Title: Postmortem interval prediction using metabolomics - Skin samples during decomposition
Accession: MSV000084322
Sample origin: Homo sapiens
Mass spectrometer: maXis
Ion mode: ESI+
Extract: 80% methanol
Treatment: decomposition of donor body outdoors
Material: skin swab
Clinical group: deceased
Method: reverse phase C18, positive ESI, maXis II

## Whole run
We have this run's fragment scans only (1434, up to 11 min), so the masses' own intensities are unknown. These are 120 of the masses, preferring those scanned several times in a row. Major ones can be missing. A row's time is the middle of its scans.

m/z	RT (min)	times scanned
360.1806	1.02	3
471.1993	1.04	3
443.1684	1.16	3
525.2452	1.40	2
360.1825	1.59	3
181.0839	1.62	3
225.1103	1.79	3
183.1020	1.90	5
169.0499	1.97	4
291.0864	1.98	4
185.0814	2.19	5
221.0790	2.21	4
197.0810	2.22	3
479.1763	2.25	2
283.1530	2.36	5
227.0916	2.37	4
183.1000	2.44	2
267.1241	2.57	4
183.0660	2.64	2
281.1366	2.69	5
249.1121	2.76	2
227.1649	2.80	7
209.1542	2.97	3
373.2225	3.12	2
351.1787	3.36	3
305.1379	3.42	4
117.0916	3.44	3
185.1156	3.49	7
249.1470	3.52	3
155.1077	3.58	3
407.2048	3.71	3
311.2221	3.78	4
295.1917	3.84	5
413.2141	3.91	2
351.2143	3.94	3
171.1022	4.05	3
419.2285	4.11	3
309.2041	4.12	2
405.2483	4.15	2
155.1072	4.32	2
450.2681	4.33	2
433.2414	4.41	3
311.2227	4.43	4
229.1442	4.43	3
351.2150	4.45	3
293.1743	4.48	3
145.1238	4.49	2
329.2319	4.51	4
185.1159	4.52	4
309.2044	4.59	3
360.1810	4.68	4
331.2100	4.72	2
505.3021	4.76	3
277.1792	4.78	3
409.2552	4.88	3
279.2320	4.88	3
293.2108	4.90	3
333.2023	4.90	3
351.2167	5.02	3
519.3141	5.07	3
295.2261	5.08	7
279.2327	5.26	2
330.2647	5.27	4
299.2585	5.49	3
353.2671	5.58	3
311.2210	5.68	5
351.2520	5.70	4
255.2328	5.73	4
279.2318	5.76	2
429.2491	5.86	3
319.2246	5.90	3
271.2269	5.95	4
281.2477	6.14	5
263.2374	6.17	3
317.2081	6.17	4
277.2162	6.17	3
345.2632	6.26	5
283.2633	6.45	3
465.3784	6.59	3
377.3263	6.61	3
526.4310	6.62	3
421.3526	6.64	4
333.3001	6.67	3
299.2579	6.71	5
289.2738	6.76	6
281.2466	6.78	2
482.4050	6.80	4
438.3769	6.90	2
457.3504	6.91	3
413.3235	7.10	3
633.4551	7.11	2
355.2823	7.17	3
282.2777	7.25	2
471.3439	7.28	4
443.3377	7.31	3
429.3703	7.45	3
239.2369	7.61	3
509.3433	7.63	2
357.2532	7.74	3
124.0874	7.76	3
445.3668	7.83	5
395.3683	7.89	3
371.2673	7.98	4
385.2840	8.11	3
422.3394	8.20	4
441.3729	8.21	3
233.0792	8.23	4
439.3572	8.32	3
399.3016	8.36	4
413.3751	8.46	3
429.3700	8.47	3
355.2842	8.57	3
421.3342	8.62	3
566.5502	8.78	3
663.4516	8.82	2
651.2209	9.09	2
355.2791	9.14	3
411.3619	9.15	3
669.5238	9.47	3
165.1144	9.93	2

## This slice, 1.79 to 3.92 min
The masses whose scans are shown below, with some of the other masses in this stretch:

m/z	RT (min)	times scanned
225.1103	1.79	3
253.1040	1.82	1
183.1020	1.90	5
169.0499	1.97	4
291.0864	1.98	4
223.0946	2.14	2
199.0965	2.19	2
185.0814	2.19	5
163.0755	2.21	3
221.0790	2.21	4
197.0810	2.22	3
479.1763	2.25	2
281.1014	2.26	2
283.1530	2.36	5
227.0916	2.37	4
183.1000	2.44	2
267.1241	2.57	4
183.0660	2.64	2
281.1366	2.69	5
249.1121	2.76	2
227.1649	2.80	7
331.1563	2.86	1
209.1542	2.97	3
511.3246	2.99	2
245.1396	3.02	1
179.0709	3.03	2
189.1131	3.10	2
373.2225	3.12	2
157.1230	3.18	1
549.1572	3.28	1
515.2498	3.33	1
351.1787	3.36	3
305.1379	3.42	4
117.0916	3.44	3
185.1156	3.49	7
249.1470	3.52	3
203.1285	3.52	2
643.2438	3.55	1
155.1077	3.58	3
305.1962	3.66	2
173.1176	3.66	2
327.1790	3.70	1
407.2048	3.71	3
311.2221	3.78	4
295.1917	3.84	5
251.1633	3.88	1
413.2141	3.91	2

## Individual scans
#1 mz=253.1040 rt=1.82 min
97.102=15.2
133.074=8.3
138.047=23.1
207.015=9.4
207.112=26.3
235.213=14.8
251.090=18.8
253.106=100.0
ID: Ion formula probably C11H18NaO5+. Another ion of the same compound would help confirm this.

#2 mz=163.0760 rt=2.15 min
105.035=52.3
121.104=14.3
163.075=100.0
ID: The ion is C10H11O2+. (p = 1.00).
Structure candidates, most likely first: 0.23 Allyl benzoate, C=CCOC(=O)c1ccccc1 as [M+H]+; 0.15 Benzoylacetone, CC(=O)CC(=O)c1ccccc1 as [M+H]+; 0.05 3-hydroxypropyl benzoate, O=C(OCCCO)c1ccccc1 as [M+H-H2O]+; 0.57 not listed

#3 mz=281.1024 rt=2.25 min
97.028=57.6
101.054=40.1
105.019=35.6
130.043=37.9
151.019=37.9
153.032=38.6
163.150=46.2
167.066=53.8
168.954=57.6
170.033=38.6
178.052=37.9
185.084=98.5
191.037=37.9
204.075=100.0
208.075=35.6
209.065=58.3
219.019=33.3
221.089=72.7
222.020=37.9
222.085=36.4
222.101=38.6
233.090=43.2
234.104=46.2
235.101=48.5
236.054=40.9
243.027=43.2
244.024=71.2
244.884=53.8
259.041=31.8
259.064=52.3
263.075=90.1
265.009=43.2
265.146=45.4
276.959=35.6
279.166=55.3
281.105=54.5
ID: The ion is C14H17O6+. Possibly formed in the source. Much of the strong signal is not assigned to this ion.

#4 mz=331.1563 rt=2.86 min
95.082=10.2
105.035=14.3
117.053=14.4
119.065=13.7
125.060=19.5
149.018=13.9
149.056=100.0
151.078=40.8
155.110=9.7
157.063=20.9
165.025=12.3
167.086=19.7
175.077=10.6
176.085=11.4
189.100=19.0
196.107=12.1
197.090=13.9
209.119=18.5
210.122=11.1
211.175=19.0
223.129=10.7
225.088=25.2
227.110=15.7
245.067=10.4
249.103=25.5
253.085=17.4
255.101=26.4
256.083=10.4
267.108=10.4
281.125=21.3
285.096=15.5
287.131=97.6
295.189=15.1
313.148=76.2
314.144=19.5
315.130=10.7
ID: Ion formula probably C19H23O5+. This scan alone may not settle the call. Much of the strong signal is not assigned to this ion.

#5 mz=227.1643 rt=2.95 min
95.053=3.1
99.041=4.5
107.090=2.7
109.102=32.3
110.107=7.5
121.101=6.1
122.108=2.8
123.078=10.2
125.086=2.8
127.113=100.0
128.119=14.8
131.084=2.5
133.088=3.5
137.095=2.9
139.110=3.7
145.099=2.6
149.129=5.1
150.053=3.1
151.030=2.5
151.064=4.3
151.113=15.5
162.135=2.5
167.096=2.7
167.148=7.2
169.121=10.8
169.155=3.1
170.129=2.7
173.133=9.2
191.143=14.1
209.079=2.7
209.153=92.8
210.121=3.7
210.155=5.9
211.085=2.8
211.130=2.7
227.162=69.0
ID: The ion is C13H23O3+. (p = 1.00)

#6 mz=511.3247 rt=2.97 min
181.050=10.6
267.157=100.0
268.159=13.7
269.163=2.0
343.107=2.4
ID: The ion is C26H48NaO8+. (p = 0.98)

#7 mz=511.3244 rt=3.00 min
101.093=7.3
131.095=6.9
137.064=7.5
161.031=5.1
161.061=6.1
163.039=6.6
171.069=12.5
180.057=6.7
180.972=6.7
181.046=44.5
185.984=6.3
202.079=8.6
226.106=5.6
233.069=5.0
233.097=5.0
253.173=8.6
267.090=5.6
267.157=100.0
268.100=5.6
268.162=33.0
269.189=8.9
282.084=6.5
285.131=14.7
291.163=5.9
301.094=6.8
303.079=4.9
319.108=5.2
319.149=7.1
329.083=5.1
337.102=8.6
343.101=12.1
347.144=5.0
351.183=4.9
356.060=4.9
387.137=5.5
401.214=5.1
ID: The ion is C26H48NaO8+. This scan alone may not settle the call. (p = 0.96)

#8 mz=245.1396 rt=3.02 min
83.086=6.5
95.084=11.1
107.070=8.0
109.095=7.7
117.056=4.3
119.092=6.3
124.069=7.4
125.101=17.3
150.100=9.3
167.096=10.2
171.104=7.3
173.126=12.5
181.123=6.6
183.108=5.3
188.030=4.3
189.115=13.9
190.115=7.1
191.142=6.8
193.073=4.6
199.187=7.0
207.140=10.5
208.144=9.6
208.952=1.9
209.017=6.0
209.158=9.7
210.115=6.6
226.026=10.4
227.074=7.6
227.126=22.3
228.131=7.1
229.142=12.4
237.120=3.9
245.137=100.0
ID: Ion formula probably C12H21O5+. This scan alone may not settle the call.

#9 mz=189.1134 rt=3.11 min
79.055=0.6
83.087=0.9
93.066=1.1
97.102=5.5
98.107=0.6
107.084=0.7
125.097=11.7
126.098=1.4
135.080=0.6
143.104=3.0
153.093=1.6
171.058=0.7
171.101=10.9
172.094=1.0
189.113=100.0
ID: Putatively Azelaic acid (C9H16O4, [M+H]+): C(=O)(O)CCCCCCCC(=O)O

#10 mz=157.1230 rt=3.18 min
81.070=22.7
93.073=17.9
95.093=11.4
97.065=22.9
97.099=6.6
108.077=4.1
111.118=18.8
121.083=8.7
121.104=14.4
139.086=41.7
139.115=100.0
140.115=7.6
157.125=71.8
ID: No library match. No confident formula. Losses from the precursor: 2 H2O to 121.104, CH2O2 to 111.118. By mass alone: 111.118 C8H15+.

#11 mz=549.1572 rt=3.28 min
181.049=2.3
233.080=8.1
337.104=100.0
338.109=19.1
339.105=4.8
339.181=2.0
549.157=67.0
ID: Tentatively COc1cc(C(=O)OCC2OC(Oc3cc(OC)c(OC)c(OC)c3)C(O)C(O)C2O)cc(OC)c1O or a related isomer (C24H30O13, [M+Na]+). Another ion of the same compound would help confirm this. (p = 0.52)

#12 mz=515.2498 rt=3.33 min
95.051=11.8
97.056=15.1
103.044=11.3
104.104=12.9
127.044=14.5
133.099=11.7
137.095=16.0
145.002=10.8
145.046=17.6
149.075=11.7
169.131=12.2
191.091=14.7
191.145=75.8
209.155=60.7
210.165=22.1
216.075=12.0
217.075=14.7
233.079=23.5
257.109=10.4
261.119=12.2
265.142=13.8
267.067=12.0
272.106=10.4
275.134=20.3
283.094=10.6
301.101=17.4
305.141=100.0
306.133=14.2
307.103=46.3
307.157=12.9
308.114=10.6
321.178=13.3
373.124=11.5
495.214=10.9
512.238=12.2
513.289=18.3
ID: C25H39O11+; most likely C25H38O11 as [M+H]+. No structure assigned. This scan alone may not settle the call. (p = 0.75)

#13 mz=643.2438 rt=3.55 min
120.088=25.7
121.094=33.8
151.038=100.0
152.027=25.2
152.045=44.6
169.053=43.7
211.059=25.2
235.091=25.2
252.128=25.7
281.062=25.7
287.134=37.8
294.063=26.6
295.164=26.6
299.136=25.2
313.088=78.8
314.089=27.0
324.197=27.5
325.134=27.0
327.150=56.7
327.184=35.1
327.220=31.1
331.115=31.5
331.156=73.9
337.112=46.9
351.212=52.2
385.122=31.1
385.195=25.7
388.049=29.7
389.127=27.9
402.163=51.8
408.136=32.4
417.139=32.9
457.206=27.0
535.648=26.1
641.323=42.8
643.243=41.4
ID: Ion formula probably C33H39O13+. This scan alone may not settle the call. (p = 0.71)

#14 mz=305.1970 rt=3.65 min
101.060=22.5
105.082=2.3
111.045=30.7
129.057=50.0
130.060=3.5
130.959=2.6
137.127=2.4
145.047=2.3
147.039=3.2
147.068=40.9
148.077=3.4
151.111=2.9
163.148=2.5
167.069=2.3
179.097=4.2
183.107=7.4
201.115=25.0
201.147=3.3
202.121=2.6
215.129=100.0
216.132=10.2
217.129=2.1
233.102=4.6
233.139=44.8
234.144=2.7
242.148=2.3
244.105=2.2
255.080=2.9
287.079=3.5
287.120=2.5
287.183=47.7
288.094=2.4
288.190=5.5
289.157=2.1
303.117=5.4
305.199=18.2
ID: Assigned ions: 287.183 C15H27O5+, 233.139 C11H21O5+, 233.102 C10H17O6+, 215.129 C11H19O4+, 111.045 C6H7O2+, 101.060 C5H9O2+. C15H29O6+; most likely C15H28O6 as [M+H]+. No structure assigned. (p = 0.96). Class: Fatty Acyls.
Structure candidates for C15H28O6 [M+H]+, most likely first: 0.09 CC(C)(CO)COC(=O)CCCCC(=O)OCCCCO (in silico); 0.06 O=C(CCCCC(=O)OCCCCCO)OCCCCO (in silico); 0.85 not listed

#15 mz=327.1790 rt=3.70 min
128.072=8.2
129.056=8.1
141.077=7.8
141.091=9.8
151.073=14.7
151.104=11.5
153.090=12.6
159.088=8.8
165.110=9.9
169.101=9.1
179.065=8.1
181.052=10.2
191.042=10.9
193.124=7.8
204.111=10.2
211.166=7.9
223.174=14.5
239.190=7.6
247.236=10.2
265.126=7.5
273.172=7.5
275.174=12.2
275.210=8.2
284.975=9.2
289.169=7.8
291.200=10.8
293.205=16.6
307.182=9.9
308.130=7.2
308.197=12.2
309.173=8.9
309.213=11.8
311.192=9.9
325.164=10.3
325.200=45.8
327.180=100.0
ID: Comes out with scan 14, and together they fit one molecule, C15H28O6, as [M+H]+ there and [M+Na]+ here. The ion is then C15H28NaO6+.

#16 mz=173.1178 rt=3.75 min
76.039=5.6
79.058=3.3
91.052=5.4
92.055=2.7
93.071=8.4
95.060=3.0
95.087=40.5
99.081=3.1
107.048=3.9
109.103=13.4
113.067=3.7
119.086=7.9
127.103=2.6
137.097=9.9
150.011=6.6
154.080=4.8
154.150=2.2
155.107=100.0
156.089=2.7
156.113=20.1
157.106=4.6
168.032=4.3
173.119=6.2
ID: Fragment formulas: 155.107 C9H15O2+, 137.097 C9H13O+, 119.086 C9H11+, 109.103 C8H13+, 95.087 C7H11+, 93.071 C7H9+. C9H17O3+; most likely C9H16O3 as [M+H]+. No structure assigned. (p = 0.94).
Structure candidates for C9H16O3 [M+H]+, most likely first: 0.20 4-oxononanoic acid, CCCCCC(=O)CCC(=O)O; 0.06 6-(2-hydroxybutyl)oxan-2-one, CCC(O)CC1CCCC(=O)O1; 0.74 not listed

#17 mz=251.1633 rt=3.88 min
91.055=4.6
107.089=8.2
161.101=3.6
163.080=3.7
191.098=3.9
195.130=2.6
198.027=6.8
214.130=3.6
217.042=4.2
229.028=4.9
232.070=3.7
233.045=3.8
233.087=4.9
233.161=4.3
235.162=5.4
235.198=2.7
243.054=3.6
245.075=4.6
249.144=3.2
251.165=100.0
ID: Ion formula probably C15H23O3+. Another ion of the same compound would help confirm this.

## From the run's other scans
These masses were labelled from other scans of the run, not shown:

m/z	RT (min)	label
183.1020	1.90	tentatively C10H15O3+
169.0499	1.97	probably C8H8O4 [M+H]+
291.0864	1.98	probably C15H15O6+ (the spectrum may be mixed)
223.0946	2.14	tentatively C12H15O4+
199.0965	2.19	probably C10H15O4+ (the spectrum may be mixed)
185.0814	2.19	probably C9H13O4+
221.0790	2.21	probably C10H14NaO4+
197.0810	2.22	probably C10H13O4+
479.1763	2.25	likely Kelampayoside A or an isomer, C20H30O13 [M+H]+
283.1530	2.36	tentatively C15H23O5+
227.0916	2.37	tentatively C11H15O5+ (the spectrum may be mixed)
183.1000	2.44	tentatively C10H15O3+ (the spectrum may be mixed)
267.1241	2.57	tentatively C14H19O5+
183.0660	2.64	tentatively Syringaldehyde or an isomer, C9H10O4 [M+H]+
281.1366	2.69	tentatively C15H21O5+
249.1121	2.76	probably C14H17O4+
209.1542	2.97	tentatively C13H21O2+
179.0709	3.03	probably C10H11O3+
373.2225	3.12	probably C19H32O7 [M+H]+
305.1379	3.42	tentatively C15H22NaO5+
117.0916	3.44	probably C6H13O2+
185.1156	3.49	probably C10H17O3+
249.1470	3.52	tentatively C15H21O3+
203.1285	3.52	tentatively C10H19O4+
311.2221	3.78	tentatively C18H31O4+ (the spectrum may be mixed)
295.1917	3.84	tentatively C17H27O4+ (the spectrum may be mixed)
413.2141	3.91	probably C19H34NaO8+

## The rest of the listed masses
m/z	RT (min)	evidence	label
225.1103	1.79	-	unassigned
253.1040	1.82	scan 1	tentatively C11H18NaO5+
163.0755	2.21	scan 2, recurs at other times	C10H11O2+ (perhaps background, or a peak's tail)
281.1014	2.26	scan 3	probably C14H17O6+ (the spectrum may be mixed)
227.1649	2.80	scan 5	C13H23O3+
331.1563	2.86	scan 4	tentatively C19H23O5+ (the spectrum may be mixed)
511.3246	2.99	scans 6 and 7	C26H48NaO8+
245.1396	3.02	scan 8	tentatively C12H21O5+
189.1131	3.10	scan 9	putatively Azelaic acid, C9H16O4 [M+H]+
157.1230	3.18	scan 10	unassigned
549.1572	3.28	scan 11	tentatively COc1cc(C(=O)OCC2OC(Oc3cc(OC)c(OC)c(OC)c3)C(O)C(O)C2O)cc(OC)c1O or an isomer, C24H30O13 [M+Na]+
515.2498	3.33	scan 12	probably C25H38O11 [M+H]+
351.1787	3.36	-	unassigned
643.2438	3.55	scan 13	tentatively C33H39O13+
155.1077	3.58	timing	probably [M+H-H2O]+ of the molecule that gives 173.1176 (C9H16O3)
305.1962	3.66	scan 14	probably C15H28O6 [M+H]+
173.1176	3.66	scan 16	probably C9H16O3 [M+H]+
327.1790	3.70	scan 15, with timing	probably [M+Na]+ of the molecule that gives 305.1962 (C15H28O6)
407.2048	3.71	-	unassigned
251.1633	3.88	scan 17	tentatively C15H23O3+

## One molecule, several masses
- At 3.66 min, 2 masses probably come from one molecule, C15H28O6: 305.1962 [M+H]+ and 327.1790 [M+Na]+.
- At 3.66 min, 2 masses probably come from one molecule, C9H16O3: 173.1176 [M+H]+ and 155.1077 [M+H-H2O]+.